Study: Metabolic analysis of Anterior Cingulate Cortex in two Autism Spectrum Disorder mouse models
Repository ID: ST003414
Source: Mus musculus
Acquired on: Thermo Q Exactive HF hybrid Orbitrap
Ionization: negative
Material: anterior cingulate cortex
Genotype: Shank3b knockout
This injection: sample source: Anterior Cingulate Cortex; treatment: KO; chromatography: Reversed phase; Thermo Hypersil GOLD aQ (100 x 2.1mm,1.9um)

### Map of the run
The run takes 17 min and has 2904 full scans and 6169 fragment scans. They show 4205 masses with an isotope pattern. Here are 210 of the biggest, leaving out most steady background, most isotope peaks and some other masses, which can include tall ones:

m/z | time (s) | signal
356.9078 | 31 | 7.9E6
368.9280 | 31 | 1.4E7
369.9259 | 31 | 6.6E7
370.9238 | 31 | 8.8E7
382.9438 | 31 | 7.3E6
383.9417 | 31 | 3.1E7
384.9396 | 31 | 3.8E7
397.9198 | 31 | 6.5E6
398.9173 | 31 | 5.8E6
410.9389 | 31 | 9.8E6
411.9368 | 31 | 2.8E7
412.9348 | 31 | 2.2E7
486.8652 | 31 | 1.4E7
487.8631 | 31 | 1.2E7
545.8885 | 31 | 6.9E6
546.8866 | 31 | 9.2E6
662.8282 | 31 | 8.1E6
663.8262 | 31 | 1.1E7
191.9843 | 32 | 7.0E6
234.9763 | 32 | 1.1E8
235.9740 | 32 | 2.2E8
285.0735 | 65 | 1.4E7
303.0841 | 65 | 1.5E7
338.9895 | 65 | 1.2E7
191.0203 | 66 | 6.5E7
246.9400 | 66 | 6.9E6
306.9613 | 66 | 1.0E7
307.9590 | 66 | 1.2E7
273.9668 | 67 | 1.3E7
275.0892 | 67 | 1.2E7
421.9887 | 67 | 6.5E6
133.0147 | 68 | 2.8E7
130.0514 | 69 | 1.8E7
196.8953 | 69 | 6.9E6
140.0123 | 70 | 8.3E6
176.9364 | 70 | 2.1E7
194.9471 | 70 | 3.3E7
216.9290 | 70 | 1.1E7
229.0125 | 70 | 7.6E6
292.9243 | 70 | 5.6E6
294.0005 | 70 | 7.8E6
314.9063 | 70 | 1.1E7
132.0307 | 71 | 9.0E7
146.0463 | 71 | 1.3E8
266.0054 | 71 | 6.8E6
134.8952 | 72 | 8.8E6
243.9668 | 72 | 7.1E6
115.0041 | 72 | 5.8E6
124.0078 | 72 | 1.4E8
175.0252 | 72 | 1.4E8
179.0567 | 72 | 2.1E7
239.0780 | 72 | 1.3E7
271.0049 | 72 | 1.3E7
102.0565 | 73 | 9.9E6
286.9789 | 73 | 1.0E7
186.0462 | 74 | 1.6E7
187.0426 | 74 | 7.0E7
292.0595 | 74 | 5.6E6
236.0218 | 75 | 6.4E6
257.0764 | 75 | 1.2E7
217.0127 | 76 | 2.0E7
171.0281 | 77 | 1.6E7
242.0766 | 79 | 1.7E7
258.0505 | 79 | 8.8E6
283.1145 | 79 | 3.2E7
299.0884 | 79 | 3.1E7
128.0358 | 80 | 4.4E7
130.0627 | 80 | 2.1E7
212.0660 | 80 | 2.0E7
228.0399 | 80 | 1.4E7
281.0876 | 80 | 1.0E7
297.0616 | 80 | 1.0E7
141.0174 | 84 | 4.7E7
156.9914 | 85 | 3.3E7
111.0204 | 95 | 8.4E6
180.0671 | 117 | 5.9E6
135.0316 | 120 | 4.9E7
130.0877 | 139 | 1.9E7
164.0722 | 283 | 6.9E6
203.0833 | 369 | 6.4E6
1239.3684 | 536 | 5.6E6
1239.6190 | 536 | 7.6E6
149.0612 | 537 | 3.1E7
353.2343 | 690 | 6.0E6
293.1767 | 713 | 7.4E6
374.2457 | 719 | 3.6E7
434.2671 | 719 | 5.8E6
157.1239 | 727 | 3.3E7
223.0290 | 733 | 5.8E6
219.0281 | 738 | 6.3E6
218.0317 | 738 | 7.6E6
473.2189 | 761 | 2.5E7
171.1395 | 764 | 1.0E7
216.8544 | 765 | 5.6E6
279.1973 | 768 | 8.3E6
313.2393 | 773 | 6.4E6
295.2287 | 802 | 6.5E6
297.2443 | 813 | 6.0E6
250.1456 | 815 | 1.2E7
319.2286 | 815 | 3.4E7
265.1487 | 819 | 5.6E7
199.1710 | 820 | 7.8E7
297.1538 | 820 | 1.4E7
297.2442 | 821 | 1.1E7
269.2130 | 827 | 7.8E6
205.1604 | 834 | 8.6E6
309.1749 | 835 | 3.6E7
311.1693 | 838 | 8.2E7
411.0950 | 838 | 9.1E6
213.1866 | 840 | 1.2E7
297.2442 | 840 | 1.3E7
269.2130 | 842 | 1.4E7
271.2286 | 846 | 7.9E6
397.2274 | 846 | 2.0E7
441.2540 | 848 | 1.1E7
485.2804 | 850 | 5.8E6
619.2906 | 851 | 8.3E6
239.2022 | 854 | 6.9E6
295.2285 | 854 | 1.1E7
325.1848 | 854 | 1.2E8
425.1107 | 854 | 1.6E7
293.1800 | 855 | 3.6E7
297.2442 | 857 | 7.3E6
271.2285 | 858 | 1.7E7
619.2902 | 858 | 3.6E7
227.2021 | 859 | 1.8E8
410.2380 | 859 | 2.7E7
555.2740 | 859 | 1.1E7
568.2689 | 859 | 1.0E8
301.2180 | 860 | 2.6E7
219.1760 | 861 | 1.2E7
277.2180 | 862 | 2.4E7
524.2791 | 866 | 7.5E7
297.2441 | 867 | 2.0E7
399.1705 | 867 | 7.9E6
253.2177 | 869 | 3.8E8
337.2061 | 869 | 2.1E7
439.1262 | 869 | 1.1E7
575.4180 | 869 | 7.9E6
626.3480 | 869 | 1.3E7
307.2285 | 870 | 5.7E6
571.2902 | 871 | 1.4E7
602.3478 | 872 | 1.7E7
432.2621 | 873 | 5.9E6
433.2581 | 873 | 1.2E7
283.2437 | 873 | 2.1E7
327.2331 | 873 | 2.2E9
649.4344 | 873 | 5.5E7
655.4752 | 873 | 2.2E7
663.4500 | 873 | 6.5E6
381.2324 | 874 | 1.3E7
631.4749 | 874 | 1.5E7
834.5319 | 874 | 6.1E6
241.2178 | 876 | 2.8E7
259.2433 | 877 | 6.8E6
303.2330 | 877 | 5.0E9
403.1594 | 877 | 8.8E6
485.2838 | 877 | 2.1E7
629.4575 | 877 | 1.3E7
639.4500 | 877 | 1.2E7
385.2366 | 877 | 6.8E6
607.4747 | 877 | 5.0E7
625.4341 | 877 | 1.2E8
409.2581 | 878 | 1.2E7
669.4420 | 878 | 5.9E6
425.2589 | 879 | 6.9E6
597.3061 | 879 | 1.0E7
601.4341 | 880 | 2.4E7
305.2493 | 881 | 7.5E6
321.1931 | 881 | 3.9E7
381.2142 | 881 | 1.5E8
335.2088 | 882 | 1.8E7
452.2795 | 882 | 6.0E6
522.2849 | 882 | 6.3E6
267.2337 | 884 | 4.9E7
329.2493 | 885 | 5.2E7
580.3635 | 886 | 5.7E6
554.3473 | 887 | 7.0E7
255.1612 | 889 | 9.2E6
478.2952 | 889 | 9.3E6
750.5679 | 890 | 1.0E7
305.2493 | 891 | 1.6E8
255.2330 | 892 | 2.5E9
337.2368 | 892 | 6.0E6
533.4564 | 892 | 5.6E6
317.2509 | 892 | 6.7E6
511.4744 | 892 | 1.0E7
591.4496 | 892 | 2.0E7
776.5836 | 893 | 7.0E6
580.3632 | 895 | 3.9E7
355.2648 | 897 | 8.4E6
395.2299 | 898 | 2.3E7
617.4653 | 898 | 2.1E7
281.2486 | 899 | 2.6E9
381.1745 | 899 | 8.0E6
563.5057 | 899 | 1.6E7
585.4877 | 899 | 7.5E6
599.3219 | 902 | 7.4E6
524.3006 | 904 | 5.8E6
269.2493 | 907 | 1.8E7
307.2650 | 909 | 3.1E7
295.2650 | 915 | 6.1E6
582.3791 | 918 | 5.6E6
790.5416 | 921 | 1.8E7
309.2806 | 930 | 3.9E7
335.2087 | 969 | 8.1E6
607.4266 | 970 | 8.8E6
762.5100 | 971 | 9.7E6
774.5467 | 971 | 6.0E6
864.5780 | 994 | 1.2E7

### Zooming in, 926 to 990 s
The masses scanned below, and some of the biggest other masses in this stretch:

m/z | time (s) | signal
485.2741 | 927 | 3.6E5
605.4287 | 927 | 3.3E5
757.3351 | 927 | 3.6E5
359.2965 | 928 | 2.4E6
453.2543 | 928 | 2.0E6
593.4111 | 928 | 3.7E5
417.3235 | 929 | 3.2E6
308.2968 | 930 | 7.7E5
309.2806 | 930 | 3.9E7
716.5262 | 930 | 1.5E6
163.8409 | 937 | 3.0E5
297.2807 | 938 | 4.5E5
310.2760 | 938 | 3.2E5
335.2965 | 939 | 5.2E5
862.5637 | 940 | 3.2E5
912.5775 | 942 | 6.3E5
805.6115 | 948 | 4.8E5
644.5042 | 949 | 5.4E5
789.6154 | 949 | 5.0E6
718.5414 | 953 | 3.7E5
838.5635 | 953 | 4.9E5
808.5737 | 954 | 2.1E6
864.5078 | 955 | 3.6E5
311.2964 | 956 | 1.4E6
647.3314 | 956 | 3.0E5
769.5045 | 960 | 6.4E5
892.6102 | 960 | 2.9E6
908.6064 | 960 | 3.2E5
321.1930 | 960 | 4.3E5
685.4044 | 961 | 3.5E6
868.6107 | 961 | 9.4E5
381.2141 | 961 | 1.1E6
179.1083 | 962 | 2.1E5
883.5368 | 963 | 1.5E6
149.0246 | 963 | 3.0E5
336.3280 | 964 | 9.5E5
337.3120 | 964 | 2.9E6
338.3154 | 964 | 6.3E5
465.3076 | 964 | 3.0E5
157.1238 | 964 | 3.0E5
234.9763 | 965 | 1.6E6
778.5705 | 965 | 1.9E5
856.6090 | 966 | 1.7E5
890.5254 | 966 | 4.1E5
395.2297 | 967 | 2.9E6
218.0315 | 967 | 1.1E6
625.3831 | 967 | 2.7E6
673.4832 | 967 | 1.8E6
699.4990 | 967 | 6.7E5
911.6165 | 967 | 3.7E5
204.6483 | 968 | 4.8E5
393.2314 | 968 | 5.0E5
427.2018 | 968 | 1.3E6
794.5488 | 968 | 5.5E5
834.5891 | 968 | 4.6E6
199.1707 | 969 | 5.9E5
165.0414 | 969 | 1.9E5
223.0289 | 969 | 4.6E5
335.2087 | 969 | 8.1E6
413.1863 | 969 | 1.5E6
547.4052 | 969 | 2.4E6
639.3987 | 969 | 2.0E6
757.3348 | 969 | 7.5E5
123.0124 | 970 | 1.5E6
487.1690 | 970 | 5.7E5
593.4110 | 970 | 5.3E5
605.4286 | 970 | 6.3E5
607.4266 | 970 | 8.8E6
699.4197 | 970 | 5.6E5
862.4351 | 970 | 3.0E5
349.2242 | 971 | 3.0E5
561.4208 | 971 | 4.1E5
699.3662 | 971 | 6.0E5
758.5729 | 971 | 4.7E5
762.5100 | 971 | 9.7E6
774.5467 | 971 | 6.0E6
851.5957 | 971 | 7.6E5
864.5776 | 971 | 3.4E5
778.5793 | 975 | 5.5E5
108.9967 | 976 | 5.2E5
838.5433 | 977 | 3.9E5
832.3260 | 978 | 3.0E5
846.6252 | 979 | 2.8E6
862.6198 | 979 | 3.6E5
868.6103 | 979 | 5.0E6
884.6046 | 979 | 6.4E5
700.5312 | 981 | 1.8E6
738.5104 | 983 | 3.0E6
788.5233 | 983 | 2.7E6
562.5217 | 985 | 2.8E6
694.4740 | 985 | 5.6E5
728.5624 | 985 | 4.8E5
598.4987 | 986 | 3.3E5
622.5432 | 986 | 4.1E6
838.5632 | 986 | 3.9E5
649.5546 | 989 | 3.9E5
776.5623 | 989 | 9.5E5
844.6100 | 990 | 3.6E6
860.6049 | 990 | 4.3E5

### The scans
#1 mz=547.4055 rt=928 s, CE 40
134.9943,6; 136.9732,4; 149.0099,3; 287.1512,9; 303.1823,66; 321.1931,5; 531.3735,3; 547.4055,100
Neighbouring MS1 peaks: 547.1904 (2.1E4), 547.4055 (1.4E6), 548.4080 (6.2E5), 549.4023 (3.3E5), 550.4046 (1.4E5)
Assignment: Formula candidates: C30H59O6S- 0.87. Top candidate: [M-H]- of C30H60O6S. Assuming C30H59O6S-: fragments: 531.3735 C29H55O6S-, 303.1823 C15H27O6-, 287.1512 C14H23O6-, 149.0099 C4H5O6-, 134.9943 C3H3O6-.

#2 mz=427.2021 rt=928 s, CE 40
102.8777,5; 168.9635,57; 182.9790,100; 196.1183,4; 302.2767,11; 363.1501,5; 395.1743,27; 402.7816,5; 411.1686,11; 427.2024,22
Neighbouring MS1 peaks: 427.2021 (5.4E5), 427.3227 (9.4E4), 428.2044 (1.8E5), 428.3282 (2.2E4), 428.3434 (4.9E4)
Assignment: Formula candidates: C18H35O9S- 0.17.

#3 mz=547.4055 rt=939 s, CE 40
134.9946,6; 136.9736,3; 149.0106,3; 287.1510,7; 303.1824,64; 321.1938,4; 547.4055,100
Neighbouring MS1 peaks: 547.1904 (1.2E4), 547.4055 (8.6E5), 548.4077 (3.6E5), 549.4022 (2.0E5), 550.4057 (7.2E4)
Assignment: Formula candidates: C30H59O6S- 0.25.

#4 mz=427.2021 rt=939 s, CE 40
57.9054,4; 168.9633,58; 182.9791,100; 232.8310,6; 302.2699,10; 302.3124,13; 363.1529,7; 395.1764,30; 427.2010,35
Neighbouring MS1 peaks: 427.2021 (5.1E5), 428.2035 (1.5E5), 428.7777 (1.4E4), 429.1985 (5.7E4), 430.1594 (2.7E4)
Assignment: Precursor loses CH4O to 395.1764. Formula candidates: C18H35O9S- 0.14.

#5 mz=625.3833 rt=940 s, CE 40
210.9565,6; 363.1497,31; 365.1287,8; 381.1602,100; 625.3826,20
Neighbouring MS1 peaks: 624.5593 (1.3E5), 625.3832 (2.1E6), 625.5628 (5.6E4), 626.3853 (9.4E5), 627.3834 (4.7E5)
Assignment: Formula candidates: C31H61O8S2- 0.86. Top candidate: [M-H]- of C31H62O8S2. Assuming C31H61O8S2-: peaks explained: 381.1602 C16H29O8S-, 365.1287 C15H25O8S-, 363.1497 C16H27O7S-, 210.9565 C4H3O8S-.

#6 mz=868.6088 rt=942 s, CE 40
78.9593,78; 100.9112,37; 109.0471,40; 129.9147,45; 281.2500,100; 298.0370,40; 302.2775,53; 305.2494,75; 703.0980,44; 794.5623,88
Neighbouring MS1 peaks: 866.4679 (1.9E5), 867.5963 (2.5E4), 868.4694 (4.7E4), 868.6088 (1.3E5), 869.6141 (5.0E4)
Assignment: Tentative composition C48H87NO10P-.

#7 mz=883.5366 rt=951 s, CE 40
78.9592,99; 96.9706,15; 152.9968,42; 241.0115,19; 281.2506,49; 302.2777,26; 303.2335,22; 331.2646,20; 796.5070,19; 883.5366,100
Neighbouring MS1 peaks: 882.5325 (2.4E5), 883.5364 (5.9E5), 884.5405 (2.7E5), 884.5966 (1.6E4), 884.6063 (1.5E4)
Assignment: phosphatidylinositol; PI 18:1_20:4; C47H81O13P; [M-H]-.
Annotated peaks: m/z 883.5366 C47H80O13P- precursor | m/z 331.2646 C22H35O2- | m/z 303.2335 C20H31O2- | m/z 152.9968 C3H6O5P- | m/z 96.9706 H2O4P- | m/z 78.9592 O3P-

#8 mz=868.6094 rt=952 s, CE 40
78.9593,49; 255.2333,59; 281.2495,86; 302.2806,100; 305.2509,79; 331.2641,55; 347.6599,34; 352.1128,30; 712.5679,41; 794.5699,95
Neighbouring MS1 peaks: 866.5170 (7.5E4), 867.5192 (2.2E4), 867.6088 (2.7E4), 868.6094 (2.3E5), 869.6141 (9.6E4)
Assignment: phosphatidylcholine; PC 38:4; C46H84NO8P; [M+CH3COO]-. Sum composition; the individual chains are not resolved.
Annotated peaks: m/z 712.5679 C41H79NO6P- (loss of C7H8O4) | m/z 352.1128 C20H19NO3P- | m/z 331.2641 C22H35O2- | m/z 281.2495 C18H33O2- | m/z 255.2333 C16H31O2- | m/z 78.9593 O3P-

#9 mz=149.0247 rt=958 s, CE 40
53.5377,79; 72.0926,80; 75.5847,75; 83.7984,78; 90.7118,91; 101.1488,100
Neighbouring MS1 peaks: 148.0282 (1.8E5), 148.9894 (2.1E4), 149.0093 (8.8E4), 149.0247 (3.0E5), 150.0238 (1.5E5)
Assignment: Composition C8H5O3-; not identified further. A better scan would help confirm this. Much of the strong signal is not assigned to this ion.

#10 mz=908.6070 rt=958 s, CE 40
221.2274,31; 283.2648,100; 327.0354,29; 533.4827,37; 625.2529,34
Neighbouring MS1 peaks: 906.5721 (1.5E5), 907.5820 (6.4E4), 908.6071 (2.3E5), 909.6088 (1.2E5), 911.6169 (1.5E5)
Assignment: Composition C50H87NO11P-; not identified further. A better scan would help confirm this.
Annotated peaks: m/z 533.4827 C34H63NO3-• | m/z 283.2648 C18H35O2- | m/z 221.2274 C16H29-

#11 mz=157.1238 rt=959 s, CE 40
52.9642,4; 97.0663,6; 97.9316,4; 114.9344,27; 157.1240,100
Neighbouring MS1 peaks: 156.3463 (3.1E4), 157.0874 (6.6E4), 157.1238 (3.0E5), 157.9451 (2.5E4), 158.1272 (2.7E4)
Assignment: C9H17O2-; most likely C9H18O2 as [M-H]-. No structure assigned.

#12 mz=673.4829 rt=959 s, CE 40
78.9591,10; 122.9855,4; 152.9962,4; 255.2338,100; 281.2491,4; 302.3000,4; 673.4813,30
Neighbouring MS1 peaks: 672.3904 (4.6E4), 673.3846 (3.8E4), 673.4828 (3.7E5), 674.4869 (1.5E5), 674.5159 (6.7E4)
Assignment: Composition C37H70O8P-; not identified further. Likely class: Glycerophospholipids.
Annotated peaks: m/z 673.4813 C37H70O8P- precursor | m/z 281.2491 C18H33O2- | m/z 255.2338 C16H31O2- | m/z 152.9962 C3H6O5P- | m/z 122.9855 C2H4O4P- | m/z 78.9591 O3P-

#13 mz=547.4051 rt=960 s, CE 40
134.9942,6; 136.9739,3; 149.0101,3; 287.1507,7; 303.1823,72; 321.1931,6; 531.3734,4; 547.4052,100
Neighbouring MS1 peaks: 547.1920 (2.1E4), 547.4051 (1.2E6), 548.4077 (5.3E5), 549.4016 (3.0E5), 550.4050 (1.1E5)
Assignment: Formula candidates: C30H59O6S- 0.69. Top candidate: [M-H]- of C30H60O6S. Assuming C30H59O6S-: fragments: 531.3734 C29H55O6S-, 303.1823 C15H27O6-, 287.1507 C14H23O6-, 149.0101 C4H5O6-, 134.9942 C3H3O6-.

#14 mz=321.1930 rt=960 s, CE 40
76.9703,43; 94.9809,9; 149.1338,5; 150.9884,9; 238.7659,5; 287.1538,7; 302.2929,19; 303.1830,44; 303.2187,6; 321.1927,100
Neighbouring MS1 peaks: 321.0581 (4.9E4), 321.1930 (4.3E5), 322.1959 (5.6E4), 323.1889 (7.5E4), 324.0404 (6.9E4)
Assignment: Precursor loses H2O to 303.1830.

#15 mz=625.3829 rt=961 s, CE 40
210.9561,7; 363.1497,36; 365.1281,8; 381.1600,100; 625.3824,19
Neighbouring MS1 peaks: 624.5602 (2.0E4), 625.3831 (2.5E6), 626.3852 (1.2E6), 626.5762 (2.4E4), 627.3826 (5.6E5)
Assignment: Formula candidates: C33H58N2O5PS- 0.50; C31H61O8S2- 0.50. Top candidate: [M-H]- of C33H59N2O5PS. Assuming C33H58N2O5PS-: fragments: 381.1600 C18H26N2O5P-, 365.1281 C17H22N2O5P-, 363.1497 C18H24N2O4P-.

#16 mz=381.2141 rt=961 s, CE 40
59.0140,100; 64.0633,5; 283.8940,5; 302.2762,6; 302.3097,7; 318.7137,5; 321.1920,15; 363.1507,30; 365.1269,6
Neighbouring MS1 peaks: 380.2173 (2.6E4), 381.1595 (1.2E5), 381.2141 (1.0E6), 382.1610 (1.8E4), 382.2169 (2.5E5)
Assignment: Precursor loses C2H4O2 to 321.1920. Formula candidates: C17H33O9- 0.60. Assuming C17H33O9-: assigned product ions: 321.1920 C15H29O7-, 59.0140 C2H3O2-.

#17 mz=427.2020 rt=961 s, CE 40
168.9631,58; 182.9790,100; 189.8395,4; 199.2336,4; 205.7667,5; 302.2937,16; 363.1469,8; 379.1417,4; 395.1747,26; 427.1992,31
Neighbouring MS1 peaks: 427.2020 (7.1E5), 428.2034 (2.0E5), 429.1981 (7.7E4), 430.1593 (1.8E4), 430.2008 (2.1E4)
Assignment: Precursor loses CH4O to 395.1747. Formula candidates: C18H35O9S- 0.15.

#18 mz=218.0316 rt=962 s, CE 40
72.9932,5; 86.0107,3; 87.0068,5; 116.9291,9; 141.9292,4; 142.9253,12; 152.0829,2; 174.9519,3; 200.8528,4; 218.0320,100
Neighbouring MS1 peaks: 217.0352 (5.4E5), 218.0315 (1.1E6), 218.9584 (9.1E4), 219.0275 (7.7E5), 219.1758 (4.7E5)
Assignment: Reads as inorganic or metal-containing ion. A better scan would help confirm this.

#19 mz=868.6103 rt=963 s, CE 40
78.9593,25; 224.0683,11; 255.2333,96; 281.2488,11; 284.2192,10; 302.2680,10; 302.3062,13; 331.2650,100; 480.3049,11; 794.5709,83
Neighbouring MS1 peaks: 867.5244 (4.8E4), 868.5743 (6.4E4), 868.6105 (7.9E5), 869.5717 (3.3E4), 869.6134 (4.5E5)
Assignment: The fragments point to phosphatidylcholine: PC 16:0_22:4, C46H84NO8P, [M+CH3COO]-. Chain lengths come from the fragments; sn-positions and double-bond positions are open.
Annotated peaks: m/z 794.5709 C45H81NO8P- (loss of C3H6O2) | m/z 331.2650 C22H35O2- | m/z 281.2488 C18H33O2- | m/z 255.2333 C16H31O2- | m/z 78.9593 O3P-

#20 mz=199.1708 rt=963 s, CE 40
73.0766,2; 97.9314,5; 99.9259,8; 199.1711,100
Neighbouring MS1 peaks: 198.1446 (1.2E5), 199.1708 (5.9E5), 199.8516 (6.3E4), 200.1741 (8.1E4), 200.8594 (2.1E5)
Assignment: Composition C12H23O2-; not identified further. A better scan would help confirm this.

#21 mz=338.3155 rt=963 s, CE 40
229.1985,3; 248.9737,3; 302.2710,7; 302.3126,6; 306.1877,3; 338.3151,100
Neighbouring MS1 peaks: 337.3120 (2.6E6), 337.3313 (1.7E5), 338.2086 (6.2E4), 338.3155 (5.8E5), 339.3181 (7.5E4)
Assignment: Tentative composition C22H41O2-. What was isolated is the M+1 isotope of that ion.

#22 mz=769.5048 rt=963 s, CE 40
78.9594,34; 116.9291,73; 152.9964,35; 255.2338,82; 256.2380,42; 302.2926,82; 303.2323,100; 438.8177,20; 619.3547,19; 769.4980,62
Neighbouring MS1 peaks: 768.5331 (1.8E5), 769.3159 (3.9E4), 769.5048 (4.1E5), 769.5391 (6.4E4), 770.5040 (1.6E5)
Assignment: Level 3: PG 16:0_20:4 | C42H75O10P | [M-H]-.
Annotated peaks: m/z 769.4980 C42H74O10P- precursor | m/z 255.2338 C16H31O2- | m/z 152.9964 C3H6O5P- | m/z 78.9594 O3P-

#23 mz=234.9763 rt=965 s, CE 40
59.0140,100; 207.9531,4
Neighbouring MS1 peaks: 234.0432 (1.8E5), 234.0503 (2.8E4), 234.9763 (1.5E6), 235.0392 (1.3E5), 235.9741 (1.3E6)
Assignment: Formula candidates: C6H4ClN2O6- 0.09.

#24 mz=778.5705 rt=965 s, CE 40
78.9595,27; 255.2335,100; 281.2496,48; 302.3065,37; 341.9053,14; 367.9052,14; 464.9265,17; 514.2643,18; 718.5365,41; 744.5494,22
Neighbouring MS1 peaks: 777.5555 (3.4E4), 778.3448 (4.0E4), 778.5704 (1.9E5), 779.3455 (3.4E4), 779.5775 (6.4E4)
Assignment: Tentative composition C41H80NO12-. The call may need more than this one scan. Much of the strong signal is not assigned to this ion.

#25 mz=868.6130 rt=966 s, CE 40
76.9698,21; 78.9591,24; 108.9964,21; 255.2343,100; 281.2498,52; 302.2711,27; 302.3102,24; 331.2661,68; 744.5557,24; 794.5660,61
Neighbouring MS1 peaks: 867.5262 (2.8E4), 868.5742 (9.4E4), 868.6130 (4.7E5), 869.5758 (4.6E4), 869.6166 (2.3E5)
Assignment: Tentative composition C48H87NO10P-. Likely class: Glycerophospholipids. A better scan would help confirm this.
Annotated peaks: m/z 744.5557 C41H79NO8P- (loss of C7H8O2) | m/z 331.2661 C22H35O2- | m/z 302.2711 C17H36NO3- | m/z 281.2498 C18H33O2- | m/z 255.2343 C16H31O2- | m/z 78.9591 O3P-

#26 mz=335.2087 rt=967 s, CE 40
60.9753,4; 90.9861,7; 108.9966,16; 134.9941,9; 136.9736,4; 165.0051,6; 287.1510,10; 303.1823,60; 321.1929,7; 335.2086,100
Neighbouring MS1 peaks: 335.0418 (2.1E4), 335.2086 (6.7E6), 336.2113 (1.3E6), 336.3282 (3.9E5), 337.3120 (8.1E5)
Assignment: Precursor loses CH4O to 303.1823. Formula candidates: C16H31O7- 0.88. Top candidate: [M-H]- of C16H32O7. Assuming C16H31O7-: fragments: 321.1929 C15H29O7-, 303.1823 C15H27O6-, 287.1510 C14H23O6-, 165.0051 C4H5O7-, 134.9941 C3H3O6-.

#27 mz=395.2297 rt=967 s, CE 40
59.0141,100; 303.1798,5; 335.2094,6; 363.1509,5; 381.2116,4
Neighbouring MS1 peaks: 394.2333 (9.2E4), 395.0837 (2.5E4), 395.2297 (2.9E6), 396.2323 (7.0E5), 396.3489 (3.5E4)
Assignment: Formula candidates: C18H35O9- 0.82. Assuming C18H35O9-: assigned ions: 335.2094 C16H31O7-, 59.0141 C2H3O2-.

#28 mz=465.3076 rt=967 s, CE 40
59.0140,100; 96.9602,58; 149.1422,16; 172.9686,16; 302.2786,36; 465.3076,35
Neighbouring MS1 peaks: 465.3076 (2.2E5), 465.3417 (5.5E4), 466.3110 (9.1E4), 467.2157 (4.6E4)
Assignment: Tentative composition C27H45O4S-. Likely class: Steroids and steroid derivatives. A better scan would help confirm this.
Annotated peaks: m/z 465.3076 C27H45O4S- precursor | m/z 96.9602 HO4S- | m/z 59.0140 C2H3O2-

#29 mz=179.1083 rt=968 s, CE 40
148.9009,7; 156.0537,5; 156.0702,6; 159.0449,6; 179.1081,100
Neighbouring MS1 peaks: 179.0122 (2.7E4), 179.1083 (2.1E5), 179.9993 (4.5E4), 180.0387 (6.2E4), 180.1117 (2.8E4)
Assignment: Tentative composition C11H15O2-.

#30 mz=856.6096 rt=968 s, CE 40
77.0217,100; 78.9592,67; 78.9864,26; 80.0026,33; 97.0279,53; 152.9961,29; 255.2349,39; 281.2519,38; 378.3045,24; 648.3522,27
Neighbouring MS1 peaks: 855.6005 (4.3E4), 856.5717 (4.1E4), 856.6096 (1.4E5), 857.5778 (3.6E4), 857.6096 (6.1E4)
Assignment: Tentative composition C47H87NO10P-. The call may need more than this one scan. Much of the strong signal is not assigned to this ion.

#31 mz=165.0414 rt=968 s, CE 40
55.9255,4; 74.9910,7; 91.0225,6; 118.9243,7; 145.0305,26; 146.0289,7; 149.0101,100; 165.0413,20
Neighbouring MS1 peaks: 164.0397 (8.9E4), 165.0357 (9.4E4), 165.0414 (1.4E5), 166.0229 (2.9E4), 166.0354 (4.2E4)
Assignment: Formula candidates: C6H13OS2- 0.40.

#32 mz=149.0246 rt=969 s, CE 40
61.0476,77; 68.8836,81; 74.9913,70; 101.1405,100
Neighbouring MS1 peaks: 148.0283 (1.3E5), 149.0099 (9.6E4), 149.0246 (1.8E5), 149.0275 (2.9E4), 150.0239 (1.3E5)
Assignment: Tentative composition C8H5O3-.

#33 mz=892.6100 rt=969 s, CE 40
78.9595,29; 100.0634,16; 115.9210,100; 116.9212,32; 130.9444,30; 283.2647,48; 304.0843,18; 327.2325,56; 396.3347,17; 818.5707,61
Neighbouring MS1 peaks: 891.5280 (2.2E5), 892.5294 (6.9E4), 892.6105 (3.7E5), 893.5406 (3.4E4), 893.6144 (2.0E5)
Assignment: PC 18:0_22:6, C48H84NO8P, [M+CH3COO]-; phosphatidylcholine by its class-specific fragments.
Annotated peaks: m/z 818.5707 C47H81NO8P- (loss of C3H6O2) | m/z 327.2325 C15H36O5P- | m/z 304.0843 C15H14NO6- | m/z 283.2647 C18H35O2- | m/z 78.9595 O3P-

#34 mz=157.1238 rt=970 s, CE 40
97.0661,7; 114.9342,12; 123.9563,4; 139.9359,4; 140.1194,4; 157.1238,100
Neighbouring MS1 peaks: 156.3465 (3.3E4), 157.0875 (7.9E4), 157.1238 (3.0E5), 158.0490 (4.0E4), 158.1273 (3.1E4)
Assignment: C9H17O2-; most likely C9H18O2 as [M-H]-. No structure assigned.

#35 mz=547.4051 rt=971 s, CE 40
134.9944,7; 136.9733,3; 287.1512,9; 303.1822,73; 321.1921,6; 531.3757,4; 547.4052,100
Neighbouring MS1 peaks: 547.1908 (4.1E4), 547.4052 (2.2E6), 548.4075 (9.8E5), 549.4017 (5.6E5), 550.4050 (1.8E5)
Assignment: Best formula C30H60O6S as [M-H]-; not identified further.
Annotated peaks: m/z 547.4052 C30H59O6S- precursor | m/z 531.3757 C29H55O6S- (loss of CH4) | m/z 303.1822 C15H27O6- | m/z 287.1512 C14H23O6- | m/z 134.9944 C3H3O6-

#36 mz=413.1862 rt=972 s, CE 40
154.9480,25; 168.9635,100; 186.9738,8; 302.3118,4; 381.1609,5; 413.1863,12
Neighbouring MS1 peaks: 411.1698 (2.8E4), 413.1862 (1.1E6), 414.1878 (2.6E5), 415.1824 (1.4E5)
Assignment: Formula candidates: C17H33O9S- 0.41.

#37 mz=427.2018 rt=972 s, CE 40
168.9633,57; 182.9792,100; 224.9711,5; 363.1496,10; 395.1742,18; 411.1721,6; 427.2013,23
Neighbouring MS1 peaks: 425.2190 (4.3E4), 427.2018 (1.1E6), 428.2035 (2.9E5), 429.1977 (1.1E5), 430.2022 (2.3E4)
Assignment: Formula candidates: C18H35O9S- 0.24.

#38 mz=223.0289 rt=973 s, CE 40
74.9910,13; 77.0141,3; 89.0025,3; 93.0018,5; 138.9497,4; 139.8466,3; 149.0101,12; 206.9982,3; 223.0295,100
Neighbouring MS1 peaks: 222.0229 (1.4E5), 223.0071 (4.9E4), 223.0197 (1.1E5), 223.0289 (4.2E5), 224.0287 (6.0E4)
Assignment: Formula candidates: C7H11O6S- 0.81. Top candidate: [M-H]- of C7H12O6S. Assuming C7H11O6S-: fragment formulas: 206.9982 C6H7O6S-, 149.0101 C4H5O6-, 93.0018 C2H5O2S-, 74.9910 C2H3OS-.

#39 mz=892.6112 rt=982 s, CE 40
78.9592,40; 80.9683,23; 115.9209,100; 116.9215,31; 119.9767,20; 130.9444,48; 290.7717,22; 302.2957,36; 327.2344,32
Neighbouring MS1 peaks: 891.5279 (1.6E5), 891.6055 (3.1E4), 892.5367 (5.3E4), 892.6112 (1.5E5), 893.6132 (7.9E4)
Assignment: Tentative composition C50H87NO10P-. A better scan would help confirm this. Much of the strong signal is not assigned to this ion.

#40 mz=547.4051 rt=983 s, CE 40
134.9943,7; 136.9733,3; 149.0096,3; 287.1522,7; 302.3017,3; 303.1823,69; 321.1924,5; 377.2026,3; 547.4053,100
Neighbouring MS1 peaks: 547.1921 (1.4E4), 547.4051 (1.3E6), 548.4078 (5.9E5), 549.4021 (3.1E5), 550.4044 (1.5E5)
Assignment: Formula candidates: C30H59O6S- 0.34.

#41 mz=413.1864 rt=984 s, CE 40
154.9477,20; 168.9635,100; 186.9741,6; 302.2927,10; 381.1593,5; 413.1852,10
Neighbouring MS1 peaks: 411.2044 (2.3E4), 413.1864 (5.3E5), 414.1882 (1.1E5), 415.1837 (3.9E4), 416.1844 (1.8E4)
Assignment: Formula candidates: C17H33O9S- 0.17.

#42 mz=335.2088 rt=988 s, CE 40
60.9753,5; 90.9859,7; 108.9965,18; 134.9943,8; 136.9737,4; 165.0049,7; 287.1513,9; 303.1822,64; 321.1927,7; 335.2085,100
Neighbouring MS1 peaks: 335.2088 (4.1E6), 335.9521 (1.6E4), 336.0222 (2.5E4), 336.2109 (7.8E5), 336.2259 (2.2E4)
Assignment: Precursor loses CH4O to 303.1822. Formula candidates: C16H31O7- 0.88. Top candidate: [M-H]- of C16H32O7. Assuming C16H31O7-: fragments: 321.1927 C15H29O7-, 303.1822 C15H27O6-, 287.1513 C14H23O6-, 165.0049 C4H5O7-, 134.9943 C3H3O6-.

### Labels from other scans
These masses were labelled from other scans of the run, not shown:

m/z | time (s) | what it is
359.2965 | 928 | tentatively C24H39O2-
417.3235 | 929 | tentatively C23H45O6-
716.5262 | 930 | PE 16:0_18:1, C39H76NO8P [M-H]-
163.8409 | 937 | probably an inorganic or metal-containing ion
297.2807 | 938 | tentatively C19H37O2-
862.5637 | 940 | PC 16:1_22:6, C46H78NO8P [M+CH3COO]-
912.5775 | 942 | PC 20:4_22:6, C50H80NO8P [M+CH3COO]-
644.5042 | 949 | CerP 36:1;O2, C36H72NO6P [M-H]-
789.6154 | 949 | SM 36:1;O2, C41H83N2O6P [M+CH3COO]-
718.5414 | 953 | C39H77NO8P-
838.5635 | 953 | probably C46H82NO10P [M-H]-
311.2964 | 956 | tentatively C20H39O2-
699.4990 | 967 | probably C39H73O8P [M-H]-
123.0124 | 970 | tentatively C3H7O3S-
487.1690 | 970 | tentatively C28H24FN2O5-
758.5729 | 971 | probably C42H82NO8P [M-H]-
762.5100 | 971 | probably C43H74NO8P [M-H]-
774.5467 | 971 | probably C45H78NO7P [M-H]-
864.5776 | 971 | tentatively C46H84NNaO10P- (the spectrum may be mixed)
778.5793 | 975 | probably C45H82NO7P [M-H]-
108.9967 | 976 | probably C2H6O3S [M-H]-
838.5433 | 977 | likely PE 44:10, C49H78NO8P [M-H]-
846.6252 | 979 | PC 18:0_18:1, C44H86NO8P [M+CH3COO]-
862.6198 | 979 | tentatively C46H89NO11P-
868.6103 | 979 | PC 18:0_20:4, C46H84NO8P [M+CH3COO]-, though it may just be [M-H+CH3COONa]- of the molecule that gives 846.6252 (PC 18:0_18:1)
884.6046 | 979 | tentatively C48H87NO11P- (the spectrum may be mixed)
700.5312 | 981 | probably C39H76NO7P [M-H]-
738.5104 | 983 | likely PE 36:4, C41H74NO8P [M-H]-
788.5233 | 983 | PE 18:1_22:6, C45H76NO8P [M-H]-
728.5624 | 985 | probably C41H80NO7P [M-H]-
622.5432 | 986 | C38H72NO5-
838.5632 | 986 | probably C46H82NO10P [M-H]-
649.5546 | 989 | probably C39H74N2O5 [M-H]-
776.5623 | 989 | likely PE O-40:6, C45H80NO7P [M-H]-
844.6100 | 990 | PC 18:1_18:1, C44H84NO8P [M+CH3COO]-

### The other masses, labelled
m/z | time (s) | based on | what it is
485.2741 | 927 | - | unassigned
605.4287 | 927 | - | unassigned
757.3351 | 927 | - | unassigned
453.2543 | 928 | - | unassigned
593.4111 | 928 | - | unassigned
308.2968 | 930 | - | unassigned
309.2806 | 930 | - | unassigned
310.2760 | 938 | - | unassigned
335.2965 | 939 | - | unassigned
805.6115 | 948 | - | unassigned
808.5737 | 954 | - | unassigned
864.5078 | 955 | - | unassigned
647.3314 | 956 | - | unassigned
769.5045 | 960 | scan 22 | PG 16:0_20:4 or its isomer BMP, C42H75O10P [M-H]-
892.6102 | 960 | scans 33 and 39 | PC 18:0_22:6, C48H84NO8P [M+CH3COO]-
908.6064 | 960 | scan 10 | probably C50H87NO11P-
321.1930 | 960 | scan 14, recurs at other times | unassigned (perhaps background, or a peak's tail)
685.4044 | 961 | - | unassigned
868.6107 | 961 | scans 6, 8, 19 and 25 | PC 38:4, C46H84NO8P [M+CH3COO]-
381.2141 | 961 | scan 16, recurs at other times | unassigned (perhaps background, or a peak's tail)
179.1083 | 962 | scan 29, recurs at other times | tentatively C11H15O2- (perhaps background, or a peak's tail)
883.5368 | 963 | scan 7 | PI 18:1_20:4, C47H81O13P [M-H]-
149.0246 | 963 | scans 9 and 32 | probably C8H5O3- (the spectrum may be mixed)
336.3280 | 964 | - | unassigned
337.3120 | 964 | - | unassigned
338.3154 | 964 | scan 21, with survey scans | probably an isotope peak of 337.3120
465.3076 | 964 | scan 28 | tentatively C27H45O4S-
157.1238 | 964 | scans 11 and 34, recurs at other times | probably C9H18O2 [M-H]- (perhaps background, or a peak's tail)
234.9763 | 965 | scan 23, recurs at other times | unassigned (perhaps background, or a peak's tail)
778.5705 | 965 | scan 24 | tentatively C41H80NO12- (the spectrum may be mixed)
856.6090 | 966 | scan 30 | tentatively C47H87NO10P- (the spectrum may be mixed)
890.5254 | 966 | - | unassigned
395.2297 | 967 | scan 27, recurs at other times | unassigned (perhaps background, or a peak's tail)
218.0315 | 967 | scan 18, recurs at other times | probably an inorganic or metal-containing ion (perhaps background, or a peak's tail)
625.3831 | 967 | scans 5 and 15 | unassigned
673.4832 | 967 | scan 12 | C37H70O8P-
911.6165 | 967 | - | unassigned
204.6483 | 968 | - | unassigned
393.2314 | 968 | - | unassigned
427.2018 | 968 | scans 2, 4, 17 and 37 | unassigned
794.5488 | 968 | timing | probably [M+Cl]- of the molecule that gives 758.5729 (C42H82NO8P)
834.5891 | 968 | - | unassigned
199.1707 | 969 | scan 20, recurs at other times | probably C12H23O2- (perhaps background, or a peak's tail)
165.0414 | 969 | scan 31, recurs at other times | unassigned (perhaps background, or a peak's tail)
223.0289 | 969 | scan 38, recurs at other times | unassigned (perhaps background, or a peak's tail)
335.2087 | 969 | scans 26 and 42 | unassigned
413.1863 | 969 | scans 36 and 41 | unassigned
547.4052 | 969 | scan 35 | probably C30H60O6S [M-H]-
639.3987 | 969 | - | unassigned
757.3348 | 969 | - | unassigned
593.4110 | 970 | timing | probably [M+HCOO]- of the molecule that gives 547.4052 (C30H60O6S)
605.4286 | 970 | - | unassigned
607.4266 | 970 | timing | probably [M+CH3COO]- of the molecule that gives 547.4052 (C30H60O6S)
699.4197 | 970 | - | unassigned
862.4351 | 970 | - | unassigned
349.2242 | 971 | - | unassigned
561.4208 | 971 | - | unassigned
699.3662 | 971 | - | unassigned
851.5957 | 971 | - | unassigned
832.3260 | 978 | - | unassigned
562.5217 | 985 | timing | probably [M-H]- of the molecule that gives 622.5432 (C36H69NO3)
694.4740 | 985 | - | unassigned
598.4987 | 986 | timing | probably [M+Cl]- of the molecule that gives 622.5432 (C36H69NO3)
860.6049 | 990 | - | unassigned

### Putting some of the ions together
- At 969 s, 3 masses probably come from one molecule, C30H60O6S: 547.4052 [M-H]-, 593.4110 [M+HCOO]- and 607.4266 [M+CH3COO]-.
- At 971 s, 2 masses probably come from one molecule, C42H82NO8P: 758.5729 [M-H]- and 794.5488 [M+Cl]-.
- At 986 s, 3 masses probably come from one molecule, C36H69NO3: 622.5432 [M+CH3COO]-, 562.5217 [M-H]- and 598.4987 [M+Cl]-.